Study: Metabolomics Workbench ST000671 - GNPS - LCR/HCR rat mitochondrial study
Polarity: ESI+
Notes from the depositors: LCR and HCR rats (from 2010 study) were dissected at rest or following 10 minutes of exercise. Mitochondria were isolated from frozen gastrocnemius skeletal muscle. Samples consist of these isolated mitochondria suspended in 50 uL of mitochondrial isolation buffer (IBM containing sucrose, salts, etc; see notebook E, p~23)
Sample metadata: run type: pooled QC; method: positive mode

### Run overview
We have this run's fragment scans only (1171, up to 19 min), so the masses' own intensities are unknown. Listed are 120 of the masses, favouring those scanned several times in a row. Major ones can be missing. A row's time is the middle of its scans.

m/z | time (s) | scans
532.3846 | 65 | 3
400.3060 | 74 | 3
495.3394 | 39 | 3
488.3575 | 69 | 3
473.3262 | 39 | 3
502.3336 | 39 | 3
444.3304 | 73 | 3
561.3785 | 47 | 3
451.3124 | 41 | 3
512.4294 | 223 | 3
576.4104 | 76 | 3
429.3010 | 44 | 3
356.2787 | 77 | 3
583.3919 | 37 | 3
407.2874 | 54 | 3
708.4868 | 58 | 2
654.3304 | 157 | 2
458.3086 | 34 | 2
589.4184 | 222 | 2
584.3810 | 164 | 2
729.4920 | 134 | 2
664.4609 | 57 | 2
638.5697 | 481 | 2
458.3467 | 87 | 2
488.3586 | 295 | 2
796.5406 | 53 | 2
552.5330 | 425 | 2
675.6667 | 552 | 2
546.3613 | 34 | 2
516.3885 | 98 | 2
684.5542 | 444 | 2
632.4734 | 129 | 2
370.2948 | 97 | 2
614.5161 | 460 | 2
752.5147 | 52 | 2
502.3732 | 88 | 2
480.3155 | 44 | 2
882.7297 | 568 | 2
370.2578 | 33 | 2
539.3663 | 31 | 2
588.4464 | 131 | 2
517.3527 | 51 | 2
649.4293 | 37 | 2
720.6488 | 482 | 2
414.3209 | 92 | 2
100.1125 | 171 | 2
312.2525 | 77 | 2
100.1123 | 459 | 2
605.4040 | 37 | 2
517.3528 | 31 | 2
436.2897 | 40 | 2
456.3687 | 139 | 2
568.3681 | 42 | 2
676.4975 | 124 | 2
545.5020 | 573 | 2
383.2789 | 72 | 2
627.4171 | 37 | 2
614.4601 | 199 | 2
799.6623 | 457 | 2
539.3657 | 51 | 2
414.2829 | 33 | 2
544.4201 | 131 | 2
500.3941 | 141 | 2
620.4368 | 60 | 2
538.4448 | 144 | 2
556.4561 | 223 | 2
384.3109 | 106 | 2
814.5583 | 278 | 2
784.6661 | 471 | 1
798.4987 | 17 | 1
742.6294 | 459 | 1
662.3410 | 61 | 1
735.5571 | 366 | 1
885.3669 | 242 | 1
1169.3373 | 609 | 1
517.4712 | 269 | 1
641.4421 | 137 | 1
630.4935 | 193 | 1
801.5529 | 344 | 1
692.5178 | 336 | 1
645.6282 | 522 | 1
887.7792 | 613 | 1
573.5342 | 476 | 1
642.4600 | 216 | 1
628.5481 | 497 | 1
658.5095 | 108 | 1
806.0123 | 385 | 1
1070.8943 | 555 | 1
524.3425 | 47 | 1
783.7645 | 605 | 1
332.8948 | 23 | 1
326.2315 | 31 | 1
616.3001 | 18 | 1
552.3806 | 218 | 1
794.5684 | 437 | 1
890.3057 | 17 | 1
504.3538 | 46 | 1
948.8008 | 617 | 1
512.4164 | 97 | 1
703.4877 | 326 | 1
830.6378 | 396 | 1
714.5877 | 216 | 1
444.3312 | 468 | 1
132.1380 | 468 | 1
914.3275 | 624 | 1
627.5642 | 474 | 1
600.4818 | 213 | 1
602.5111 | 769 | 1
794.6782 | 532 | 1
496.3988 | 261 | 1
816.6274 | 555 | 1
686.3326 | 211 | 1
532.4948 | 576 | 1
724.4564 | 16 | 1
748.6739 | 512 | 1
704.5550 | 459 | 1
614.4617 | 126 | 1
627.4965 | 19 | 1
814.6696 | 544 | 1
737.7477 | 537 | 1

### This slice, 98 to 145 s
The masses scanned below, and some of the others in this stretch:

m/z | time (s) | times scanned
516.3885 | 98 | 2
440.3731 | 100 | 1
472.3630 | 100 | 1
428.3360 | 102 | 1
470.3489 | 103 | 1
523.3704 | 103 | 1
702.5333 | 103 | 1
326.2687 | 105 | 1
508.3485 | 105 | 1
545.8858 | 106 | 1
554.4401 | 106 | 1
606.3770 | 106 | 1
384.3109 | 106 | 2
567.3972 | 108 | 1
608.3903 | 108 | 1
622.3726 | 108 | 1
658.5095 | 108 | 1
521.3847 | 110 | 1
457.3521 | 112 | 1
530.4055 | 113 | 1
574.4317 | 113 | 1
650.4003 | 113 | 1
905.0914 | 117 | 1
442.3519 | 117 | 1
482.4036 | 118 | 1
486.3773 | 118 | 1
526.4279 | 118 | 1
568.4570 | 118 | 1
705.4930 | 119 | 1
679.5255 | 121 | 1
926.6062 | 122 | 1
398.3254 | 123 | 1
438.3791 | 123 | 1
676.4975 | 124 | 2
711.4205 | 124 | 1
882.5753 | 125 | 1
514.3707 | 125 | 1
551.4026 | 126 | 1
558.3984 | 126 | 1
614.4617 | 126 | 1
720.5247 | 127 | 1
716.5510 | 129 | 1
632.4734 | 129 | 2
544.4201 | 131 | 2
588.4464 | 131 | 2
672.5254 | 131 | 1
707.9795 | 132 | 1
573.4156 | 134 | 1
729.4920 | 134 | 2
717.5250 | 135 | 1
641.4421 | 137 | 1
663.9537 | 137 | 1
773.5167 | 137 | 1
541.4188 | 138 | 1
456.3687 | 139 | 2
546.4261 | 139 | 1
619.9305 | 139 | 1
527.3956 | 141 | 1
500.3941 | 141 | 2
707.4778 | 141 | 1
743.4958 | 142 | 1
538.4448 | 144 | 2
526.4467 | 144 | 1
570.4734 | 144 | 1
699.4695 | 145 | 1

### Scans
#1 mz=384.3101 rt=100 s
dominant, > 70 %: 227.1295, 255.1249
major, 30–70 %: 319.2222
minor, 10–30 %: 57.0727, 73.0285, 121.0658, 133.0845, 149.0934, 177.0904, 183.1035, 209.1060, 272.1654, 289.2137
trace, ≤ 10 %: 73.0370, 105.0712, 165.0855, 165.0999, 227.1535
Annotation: Best ion formula, uncertain: C22H42NO4+.

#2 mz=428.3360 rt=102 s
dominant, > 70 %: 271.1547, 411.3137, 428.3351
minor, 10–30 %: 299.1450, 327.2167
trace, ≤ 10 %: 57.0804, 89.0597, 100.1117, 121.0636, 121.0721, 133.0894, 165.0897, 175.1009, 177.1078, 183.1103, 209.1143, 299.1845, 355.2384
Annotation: Ion C24H46NO5+, likely [M+NH4]+ of C24H42O5; structure open. Estimated probability 0.97.
Fragment ions: m/z 428.3351 C24H46NO5+ precursor; m/z 411.3137 C24H43O5+; m/z 327.2167 C18H31O5+; m/z 299.1845 C16H27O5+; m/z 271.1547 C14H23O5+

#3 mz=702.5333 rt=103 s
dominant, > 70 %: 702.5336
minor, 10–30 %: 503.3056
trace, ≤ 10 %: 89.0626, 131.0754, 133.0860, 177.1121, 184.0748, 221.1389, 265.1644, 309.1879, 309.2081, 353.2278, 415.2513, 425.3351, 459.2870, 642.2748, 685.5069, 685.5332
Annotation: Best ion formula, uncertain: C35H76NO12+. Estimated probability 0.64.
Fragment ions: m/z 702.5336 C35H76NO12+ precursor; m/z 685.5069 C35H73O12+; m/z 503.3056 C22H47O12+; m/z 415.2513 C18H39O10+; m/z 265.1644 C12H25O6+; m/z 221.1389 C10H21O5+; m/z 184.0748 C12H10NO+; m/z 177.1121 C8H17O4+; m/z 133.0860 C6H13O3+
Ranked candidates for C35H72O12 [M+NH4]+: 13% CCCCCCCCCCCCCOCCOCCOCCOCCOCCOCCOCCOCCOCCOCCOCCO; 8% CCCCCCCCCCCC(C)OCCOCCOCCOCCOCCOCCOCCOCCOCCOCCOCCO (in silico); 79% none of these

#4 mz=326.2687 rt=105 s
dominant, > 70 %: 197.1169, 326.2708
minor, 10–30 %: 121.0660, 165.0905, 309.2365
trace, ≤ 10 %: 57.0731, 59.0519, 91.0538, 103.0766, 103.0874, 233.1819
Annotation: Ion C19H36NO3+, likely [M+NH4]+ of C19H32O3; structure open. Estimated probability 0.83.
Fragment ions: m/z 326.2708 C19H36NO3+ precursor; m/z 197.1169 C11H17O3+; m/z 165.0905 C10H13O2+; m/z 121.0660 C8H9O+
Ranked candidates for C19H32O3 [M+NH4]+: 14% COCCOCCOc1ccc(C(C)(C)CC(C)(C)C)cc1 (in silico); 86% none of these

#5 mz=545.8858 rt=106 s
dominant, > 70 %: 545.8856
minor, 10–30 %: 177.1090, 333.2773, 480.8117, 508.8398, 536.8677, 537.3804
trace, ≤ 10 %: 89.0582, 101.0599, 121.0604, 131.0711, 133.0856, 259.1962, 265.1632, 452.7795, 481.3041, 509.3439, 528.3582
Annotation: By mass alone: 131.0711 C6H11O3+.

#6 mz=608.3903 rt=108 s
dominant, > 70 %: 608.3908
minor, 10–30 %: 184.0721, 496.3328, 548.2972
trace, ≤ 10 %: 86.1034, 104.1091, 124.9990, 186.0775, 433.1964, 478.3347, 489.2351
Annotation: Best ion formula, uncertain: C30H59NO9P+. Estimated probability 0.72. Likely class: Glycerophospholipids.
Fragment ions: m/z 608.3908 C30H59NO9P+ precursor; m/z 496.3328 C28H49O5P+•

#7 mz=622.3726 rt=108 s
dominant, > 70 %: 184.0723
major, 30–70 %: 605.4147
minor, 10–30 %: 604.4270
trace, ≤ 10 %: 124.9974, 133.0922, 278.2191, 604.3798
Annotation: Likely the lipid PC 22:2;O2 (C30H56NO10P, [M+H]+). This scan alone may not settle the call. Estimated probability 0.71.
Fragment ions: m/z 184.0723 C5H15NO4P+

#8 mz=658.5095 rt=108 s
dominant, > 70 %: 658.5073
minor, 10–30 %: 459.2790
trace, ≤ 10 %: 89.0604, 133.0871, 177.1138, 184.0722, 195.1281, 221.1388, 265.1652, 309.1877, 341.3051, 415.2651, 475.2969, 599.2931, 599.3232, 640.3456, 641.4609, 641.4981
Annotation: Best ion formula, uncertain: C33H72NO11+. Estimated probability 0.71.
Fragment ions: m/z 658.5073 C33H72NO11+ precursor; m/z 459.2790 C20H43O11+; m/z 221.1388 C10H21O5+; m/z 177.1138 C11H15NO+•; m/z 133.0871 C6H13O3+; m/z 89.0604 C4H9O2+
Ranked candidates for C33H68O11 [M+NH4]+: 28% CCCCCCCCCCCC(C)OCCOCCOCCOCCOCCOCCOCCOCCOCCOCCO; 10% C13-Alcohol-10-ethoxylate, CCCCCCCCCCCCCOCCOCCOCCOCCOCCOCCOCCOCCOCCOCCO; 62% none of these

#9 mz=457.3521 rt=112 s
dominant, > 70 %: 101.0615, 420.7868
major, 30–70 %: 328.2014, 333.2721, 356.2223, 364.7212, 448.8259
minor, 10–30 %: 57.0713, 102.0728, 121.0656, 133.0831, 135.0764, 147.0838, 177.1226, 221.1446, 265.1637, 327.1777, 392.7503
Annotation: By mass alone: 121.0656 C8H9O+.

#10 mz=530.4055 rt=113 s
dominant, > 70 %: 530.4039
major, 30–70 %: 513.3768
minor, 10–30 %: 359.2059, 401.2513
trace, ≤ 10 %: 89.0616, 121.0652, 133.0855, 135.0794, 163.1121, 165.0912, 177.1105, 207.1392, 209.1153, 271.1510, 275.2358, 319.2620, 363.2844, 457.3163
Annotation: Ion C29H56NO7+, likely [M+NH4]+ of C29H52O7; structure open. Estimated probability 0.98. Likely class: Benzene and substituted derivatives.
Fragment ions: m/z 530.4039 C29H56NO7+ precursor; m/z 513.3768 C29H53O7+; m/z 401.2513 C21H37O7+; m/z 359.2059 C18H31O7+; m/z 275.2358 C19H31O+; m/z 207.1392 C13H19O2+; m/z 165.0912 C10H13O2+; m/z 121.0652 C8H9O+

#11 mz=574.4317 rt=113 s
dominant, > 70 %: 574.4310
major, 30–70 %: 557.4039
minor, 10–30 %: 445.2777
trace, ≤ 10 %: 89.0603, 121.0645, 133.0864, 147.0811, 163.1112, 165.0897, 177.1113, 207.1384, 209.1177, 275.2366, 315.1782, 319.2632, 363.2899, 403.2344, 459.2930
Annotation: Ion C31H60NO8+, likely [M+NH4]+ of C31H56O8; structure open. Estimated probability 0.99. Likely class: Benzene and substituted derivatives.
Fragment ions: m/z 574.4310 C31H60NO8+ precursor; m/z 557.4039 C31H57O8+; m/z 445.2777 C23H41O8+; m/z 403.2344 C20H35O8+; m/z 275.2366 C19H31O+; m/z 207.1384 C13H19O2+; m/z 121.0645 C8H9O+

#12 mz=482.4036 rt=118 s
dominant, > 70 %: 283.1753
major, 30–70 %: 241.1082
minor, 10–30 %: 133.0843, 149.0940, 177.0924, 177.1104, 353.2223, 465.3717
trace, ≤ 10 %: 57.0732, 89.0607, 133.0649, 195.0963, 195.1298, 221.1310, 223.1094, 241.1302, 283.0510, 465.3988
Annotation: Best ion formula, uncertain: C25H56NO7+. This spectrum alone may not be enough to confirm it.

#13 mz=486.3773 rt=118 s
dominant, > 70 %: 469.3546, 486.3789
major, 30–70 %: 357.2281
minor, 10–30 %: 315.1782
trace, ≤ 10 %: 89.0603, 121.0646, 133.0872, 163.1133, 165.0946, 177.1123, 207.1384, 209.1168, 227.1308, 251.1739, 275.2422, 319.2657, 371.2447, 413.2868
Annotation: Ion C27H52NO6+, likely [M+NH4]+ of C27H48O6; structure open. Estimated probability 0.99. Likely class: Benzene and substituted derivatives.
Fragment ions: m/z 486.3789 C27H52NO6+ precursor; m/z 469.3546 C27H49O6+; m/z 371.2447 C20H35O6+; m/z 357.2281 C19H33O6+; m/z 209.1168 C12H17O3+; m/z 207.1384 C13H19O2+; m/z 121.0646 C8H9O+
Ranked candidates for C27H48O6 [M+NH4]+: 11% CC(C)c1cc(C(C)(C)CC(C)(C)C)ccc1OCCOCCOCCOCCOCCO (in silico); 89% none of these

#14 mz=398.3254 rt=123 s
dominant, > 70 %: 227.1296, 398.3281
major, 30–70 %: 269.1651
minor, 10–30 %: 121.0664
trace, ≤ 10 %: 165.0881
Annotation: Ion C23H44NO4+, likely [M+NH4]+ of C23H40O4; structure open. This scan alone may not settle the call. Estimated probability 0.81.
Fragment ions: m/z 398.3281 C23H44NO4+ precursor; m/z 227.1296 C12H19O4+

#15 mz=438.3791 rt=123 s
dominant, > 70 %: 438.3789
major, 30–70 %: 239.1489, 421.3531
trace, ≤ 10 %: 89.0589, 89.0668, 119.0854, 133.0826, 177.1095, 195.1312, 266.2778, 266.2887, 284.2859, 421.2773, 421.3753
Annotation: Ion C23H52NO6+, likely [M+NH4]+ of C23H48O6; structure open. Estimated probability 0.96. Likely class: Organooxygen compounds.
Fragment ions: m/z 438.3789 C23H52NO6+ precursor; m/z 421.3531 C23H49O6+; m/z 239.1489 C10H23O6+
Ranked candidates for C23H48O6 [M+NH4]+: 20% 2-[2-[2-[2-(2-tridecoxyethoxy)ethoxy]ethoxy]ethoxy]ethanol, CCCCCCCCCCCCCOCCOCCOCCOCCOCCO; 8% CCCCCCCCCCCC(C)OCCOCCOCCOCCOCCO (in silico); 3% CC(C)CC(C)CCCC(C)CCOCCOCCOCCOCCOCCO; 69% none of these

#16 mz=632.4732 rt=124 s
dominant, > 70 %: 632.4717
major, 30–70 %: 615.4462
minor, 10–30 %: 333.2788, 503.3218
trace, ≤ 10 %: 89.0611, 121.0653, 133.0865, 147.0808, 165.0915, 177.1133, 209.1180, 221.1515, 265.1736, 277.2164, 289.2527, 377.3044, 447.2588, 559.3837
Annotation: Best ion formula, uncertain: C34H66NO9+. Estimated probability 0.69. Likely class: Benzene and substituted derivatives.
Fragment ions: m/z 632.4717 C34H66NO9+ precursor; m/z 615.4462 C34H63O9+; m/z 559.3837 C30H55O9+; m/z 503.3218 C26H47O9+; m/z 447.2588 C22H39O9+; m/z 333.2788 C22H37O2+; m/z 289.2527 C20H33O+; m/z 277.2164 C18H29O2+; m/z 165.0915 C10H13O2+; m/z 121.0653 C8H9O+
Ranked candidates for C34H62O9 [M+NH4]+: 10% CC(C)(C)CC(C)(C)c1ccc(OCCOCCOCCOCCOCCOCCOCCOCCO)c(C(C)(C)C)c1 (in silico); 7% CC(C)(C)c1ccc(OCCOCCOCCOCCOCCOCCOCCOCCO)c(C(C)(C)C)c1C(C)(C)C; 3% CC(C)(C)c1cc(C(C)(C)C)c(OCCOCCOCCOCCOCCOCCOCCOCCO)c(C(C)(C)C)c1 (in silico); 80% none of these

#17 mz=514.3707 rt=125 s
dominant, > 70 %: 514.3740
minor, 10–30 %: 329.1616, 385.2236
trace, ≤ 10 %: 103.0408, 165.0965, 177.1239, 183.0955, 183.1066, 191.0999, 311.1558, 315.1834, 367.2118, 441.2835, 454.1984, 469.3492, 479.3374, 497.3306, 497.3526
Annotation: Neutral losses: H2O + NH3 to 479.3374, CH3NO to 469.3492.

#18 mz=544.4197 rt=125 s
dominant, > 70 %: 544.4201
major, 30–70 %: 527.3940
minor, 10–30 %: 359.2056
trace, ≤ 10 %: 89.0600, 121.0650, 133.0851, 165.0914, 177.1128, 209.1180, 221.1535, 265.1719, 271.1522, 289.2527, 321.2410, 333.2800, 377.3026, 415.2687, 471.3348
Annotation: Ion C30H58NO7+, likely [M+NH4]+ of C30H54O7; structure open. Estimated probability 0.94. Likely class: Benzene and substituted derivatives.
Fragment ions: m/z 544.4201 C30H58NO7+ precursor; m/z 527.3940 C30H55O7+; m/z 471.3348 C26H47O7+; m/z 415.2687 C22H39O7+; m/z 359.2056 C18H31O7+; m/z 289.2527 C20H33O+; m/z 165.0914 C10H13O2+; m/z 121.0650 C8H9O+
Ranked candidates for C30H54O7 [M+NH4]+: 11% CC(C)(C)CC(C)(C)c1ccc(OCCOCCOCCOCCOCCOCCO)c(C(C)(C)C)c1 (in silico); 89% none of these

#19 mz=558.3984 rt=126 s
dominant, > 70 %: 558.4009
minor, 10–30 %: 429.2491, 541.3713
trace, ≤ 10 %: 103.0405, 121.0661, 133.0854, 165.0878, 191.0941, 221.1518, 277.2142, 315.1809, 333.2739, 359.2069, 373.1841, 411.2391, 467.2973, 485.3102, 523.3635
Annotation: Neutral losses: NH3 to 541.3713, H2O + NH3 to 523.3635.

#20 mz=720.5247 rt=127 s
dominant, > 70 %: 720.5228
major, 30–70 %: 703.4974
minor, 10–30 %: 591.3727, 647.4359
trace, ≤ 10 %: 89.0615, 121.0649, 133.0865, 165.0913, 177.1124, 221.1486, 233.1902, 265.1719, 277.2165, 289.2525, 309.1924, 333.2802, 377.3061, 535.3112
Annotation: Best ion formula, uncertain: C38H74NO11+. This scan alone may not settle the call. Estimated probability 0.66.
Fragment ions: m/z 720.5228 C38H74NO11+ precursor; m/z 703.4974 C38H71O11+; m/z 647.4359 C34H63O11+; m/z 591.3727 C30H55O11+; m/z 535.3112 C26H47O11+; m/z 333.2802 C22H37O2+; m/z 309.1924 C14H29O7+; m/z 289.2525 C20H33O+; m/z 277.2165 C18H29O2+; m/z 233.1902 C16H25O+; m/z 165.0913 C10H13O2+

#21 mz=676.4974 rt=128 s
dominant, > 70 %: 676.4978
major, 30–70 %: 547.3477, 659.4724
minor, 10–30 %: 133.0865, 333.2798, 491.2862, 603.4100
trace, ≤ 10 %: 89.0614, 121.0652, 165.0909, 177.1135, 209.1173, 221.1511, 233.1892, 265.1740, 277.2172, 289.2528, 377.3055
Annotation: Ion C36H70NO10+, likely [M+NH4]+ of C36H66O10; structure open. Estimated probability 0.89. Likely class: Benzene and substituted derivatives.
Fragment ions: m/z 676.4978 C36H70NO10+ precursor; m/z 659.4724 C36H67O10+; m/z 603.4100 C32H59O10+; m/z 547.3477 C28H51O10+; m/z 491.2862 C24H43O10+; m/z 333.2798 C22H37O2+; m/z 289.2528 C20H33O+; m/z 277.2172 C18H29O2+; m/z 233.1892 C16H25O+; m/z 209.1173 C12H17O3+; m/z 165.0909 C10H13O2+; m/z 121.0652 C8H9O+

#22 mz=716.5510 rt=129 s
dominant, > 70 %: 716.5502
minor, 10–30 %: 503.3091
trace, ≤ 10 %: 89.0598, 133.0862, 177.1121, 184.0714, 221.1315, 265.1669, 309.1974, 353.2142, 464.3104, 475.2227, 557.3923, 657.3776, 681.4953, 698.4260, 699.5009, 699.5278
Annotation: Best ion formula, uncertain: C36H78NO12+. This spectrum alone may not be enough to confirm it. Estimated probability 0.63.
Fragment ions: m/z 716.5502 C36H78NO12+ precursor; m/z 699.5278 C36H75O12+; m/z 557.3923 C27H57O11+; m/z 503.3091 C22H47O12+; m/z 221.1315 C17H17+; m/z 177.1121 C8H17O4+; m/z 133.0862 C6H13O3+; m/z 89.0598 C4H9O2+
Ranked candidates for C36H74O12 [M+NH4]+: 17% CCCCCCCCCCCCCCOCCOCCOCCOCCOCCOCCOCCOCCOCCOCCOCCO; 83% none of these

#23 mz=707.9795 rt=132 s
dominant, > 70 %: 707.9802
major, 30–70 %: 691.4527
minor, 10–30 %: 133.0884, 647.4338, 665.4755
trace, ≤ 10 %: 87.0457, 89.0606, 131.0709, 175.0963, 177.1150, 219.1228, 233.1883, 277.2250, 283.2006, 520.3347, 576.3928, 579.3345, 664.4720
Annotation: By mass alone: 131.0709 C6H11O3+, 89.0606 C4H9O2+.

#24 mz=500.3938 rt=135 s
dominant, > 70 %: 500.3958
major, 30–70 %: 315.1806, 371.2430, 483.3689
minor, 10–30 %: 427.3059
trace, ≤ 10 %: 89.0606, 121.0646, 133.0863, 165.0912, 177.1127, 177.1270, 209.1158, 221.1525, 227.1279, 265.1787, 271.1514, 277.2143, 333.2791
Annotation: Ion C28H54NO6+, likely [M+NH4]+ of C28H50O6; structure open. Estimated probability 1.00. Likely class: Benzene and substituted derivatives.
Fragment ions: m/z 500.3958 C28H54NO6+ precursor; m/z 483.3689 C28H51O6+; m/z 427.3059 C24H43O6+; m/z 371.2430 C20H35O6+; m/z 315.1806 C16H27O6+; m/z 221.1525 C14H21O2+; m/z 177.1270 C12H17O+; m/z 165.0912 C10H13O2+; m/z 121.0646 C8H9O+

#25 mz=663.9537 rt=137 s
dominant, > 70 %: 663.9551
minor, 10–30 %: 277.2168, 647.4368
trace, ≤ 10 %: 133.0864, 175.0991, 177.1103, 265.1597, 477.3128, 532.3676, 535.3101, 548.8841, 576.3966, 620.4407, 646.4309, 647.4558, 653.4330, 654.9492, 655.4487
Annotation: By mass alone: 133.0864 C6H13O3+. Possible markers: 133.0864 (polyethylene glycol unit).

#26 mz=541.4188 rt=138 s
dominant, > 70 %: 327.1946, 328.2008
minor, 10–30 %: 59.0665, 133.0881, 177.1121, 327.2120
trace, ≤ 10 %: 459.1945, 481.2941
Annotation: Ion formula C30H57N2O6+; adduct and structure open. This ion alone may not settle the call. Estimated probability 0.95.
Fragment ions: m/z 328.2008 C16H28N2O5+•

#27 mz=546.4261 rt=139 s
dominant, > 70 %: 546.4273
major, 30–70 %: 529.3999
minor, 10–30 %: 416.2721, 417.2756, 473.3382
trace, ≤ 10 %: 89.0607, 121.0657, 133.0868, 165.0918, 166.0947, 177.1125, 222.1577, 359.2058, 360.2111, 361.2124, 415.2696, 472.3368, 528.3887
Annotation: Best ion formula, uncertain: C30H58NO7+. What was isolated is the M+2 isotope of that ion. Estimated probability 0.70.

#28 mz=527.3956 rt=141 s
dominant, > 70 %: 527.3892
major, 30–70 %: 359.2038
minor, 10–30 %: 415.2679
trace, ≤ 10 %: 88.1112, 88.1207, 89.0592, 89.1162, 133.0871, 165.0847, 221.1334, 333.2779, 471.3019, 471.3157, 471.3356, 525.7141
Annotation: By mass alone: 89.0592 C4H9O2+, 88.1112 C5H14N+.

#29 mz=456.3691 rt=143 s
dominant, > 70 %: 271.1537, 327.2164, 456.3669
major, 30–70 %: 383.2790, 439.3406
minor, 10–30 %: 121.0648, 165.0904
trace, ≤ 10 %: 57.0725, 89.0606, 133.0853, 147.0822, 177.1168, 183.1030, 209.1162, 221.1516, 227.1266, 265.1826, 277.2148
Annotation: Ion C26H50NO5+, likely [M+NH4]+ of C26H46O5; structure open. Estimated probability 0.98. Likely class: Benzene and substituted derivatives.
Fragment ions: m/z 456.3669 C26H50NO5+ precursor; m/z 439.3406 C26H47O5+; m/z 383.2790 C22H39O5+; m/z 327.2164 C18H31O5+; m/z 271.1537 C14H23O5+; m/z 209.1162 C12H17O3+; m/z 165.0904 C10H13O2+; m/z 121.0648 C8H9O+

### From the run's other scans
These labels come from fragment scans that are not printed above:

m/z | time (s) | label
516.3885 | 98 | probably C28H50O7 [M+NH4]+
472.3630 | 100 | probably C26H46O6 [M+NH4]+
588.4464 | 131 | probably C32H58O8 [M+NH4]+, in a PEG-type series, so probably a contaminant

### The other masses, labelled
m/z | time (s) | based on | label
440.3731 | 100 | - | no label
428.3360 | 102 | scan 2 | probably C24H42O5 [M+NH4]+
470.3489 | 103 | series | probably a PEG-type polymer or detergent, in a series with steps of C2H4O
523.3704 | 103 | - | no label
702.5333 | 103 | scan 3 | tentatively C35H76NO12+
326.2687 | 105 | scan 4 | probably C19H32O3 [M+NH4]+, in a PEG-type series, so probably a contaminant
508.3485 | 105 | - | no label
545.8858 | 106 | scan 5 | no label
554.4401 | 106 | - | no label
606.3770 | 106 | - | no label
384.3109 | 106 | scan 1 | tentatively C22H42NO4+
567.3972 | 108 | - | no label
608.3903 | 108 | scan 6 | tentatively C30H59NO9P+
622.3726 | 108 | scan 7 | likely PC 22:2;O2, C30H56NO10P [M+H]+
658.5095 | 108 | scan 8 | tentatively C33H72NO11+
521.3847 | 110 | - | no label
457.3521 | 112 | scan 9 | no label
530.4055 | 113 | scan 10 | probably C29H52O7 [M+NH4]+, in a PEG-type series, so probably a contaminant
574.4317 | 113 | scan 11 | probably C31H56O8 [M+NH4]+, in a PEG-type series, so probably a contaminant
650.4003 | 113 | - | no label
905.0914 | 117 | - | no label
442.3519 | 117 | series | probably a PEG-type polymer or detergent, in a series with steps of C2H4O
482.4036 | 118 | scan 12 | tentatively C25H56NO7+
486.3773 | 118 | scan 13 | probably C27H48O6 [M+NH4]+, in a PEG-type series, so probably a contaminant
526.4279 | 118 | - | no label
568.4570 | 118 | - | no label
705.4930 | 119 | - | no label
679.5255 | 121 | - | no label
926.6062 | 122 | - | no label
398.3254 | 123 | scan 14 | probably C23H40O4 [M+NH4]+, in a PEG-type series, so probably a contaminant
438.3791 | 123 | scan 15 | probably C23H48O6 [M+NH4]+
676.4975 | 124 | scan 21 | probably C36H66O10 [M+NH4]+, in a PEG-type series, so probably a contaminant
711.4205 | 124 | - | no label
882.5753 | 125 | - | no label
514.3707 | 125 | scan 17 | no label
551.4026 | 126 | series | probably a PEG-type polymer or detergent, in a series with steps of C2H4O
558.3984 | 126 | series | probably a PEG-type polymer or detergent, in a series with steps of C2H4O
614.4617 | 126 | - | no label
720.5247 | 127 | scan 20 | tentatively C38H74NO11+, in a PEG-type series, so probably a contaminant
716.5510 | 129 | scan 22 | tentatively C36H78NO12+
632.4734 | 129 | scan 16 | tentatively C34H66NO9+, in a PEG-type series, so probably a contaminant
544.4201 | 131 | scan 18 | probably C30H54O7 [M+NH4]+, in a PEG-type series, so probably a contaminant
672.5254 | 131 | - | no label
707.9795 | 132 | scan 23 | no label
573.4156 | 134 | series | probably a PEG-type polymer or detergent, in a series with steps of C2H4O
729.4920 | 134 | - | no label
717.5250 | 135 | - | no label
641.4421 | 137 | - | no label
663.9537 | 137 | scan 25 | no label
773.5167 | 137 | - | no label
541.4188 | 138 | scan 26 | probably C30H57N2O6+
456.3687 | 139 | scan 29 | probably C26H46O5 [M+NH4]+, in a PEG-type series, so probably a contaminant
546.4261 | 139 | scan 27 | perhaps an isotope peak of C30H58NO7+
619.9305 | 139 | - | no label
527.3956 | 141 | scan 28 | no label
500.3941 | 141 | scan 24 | probably C28H50O6 [M+NH4]+, in a PEG-type series, so probably a contaminant
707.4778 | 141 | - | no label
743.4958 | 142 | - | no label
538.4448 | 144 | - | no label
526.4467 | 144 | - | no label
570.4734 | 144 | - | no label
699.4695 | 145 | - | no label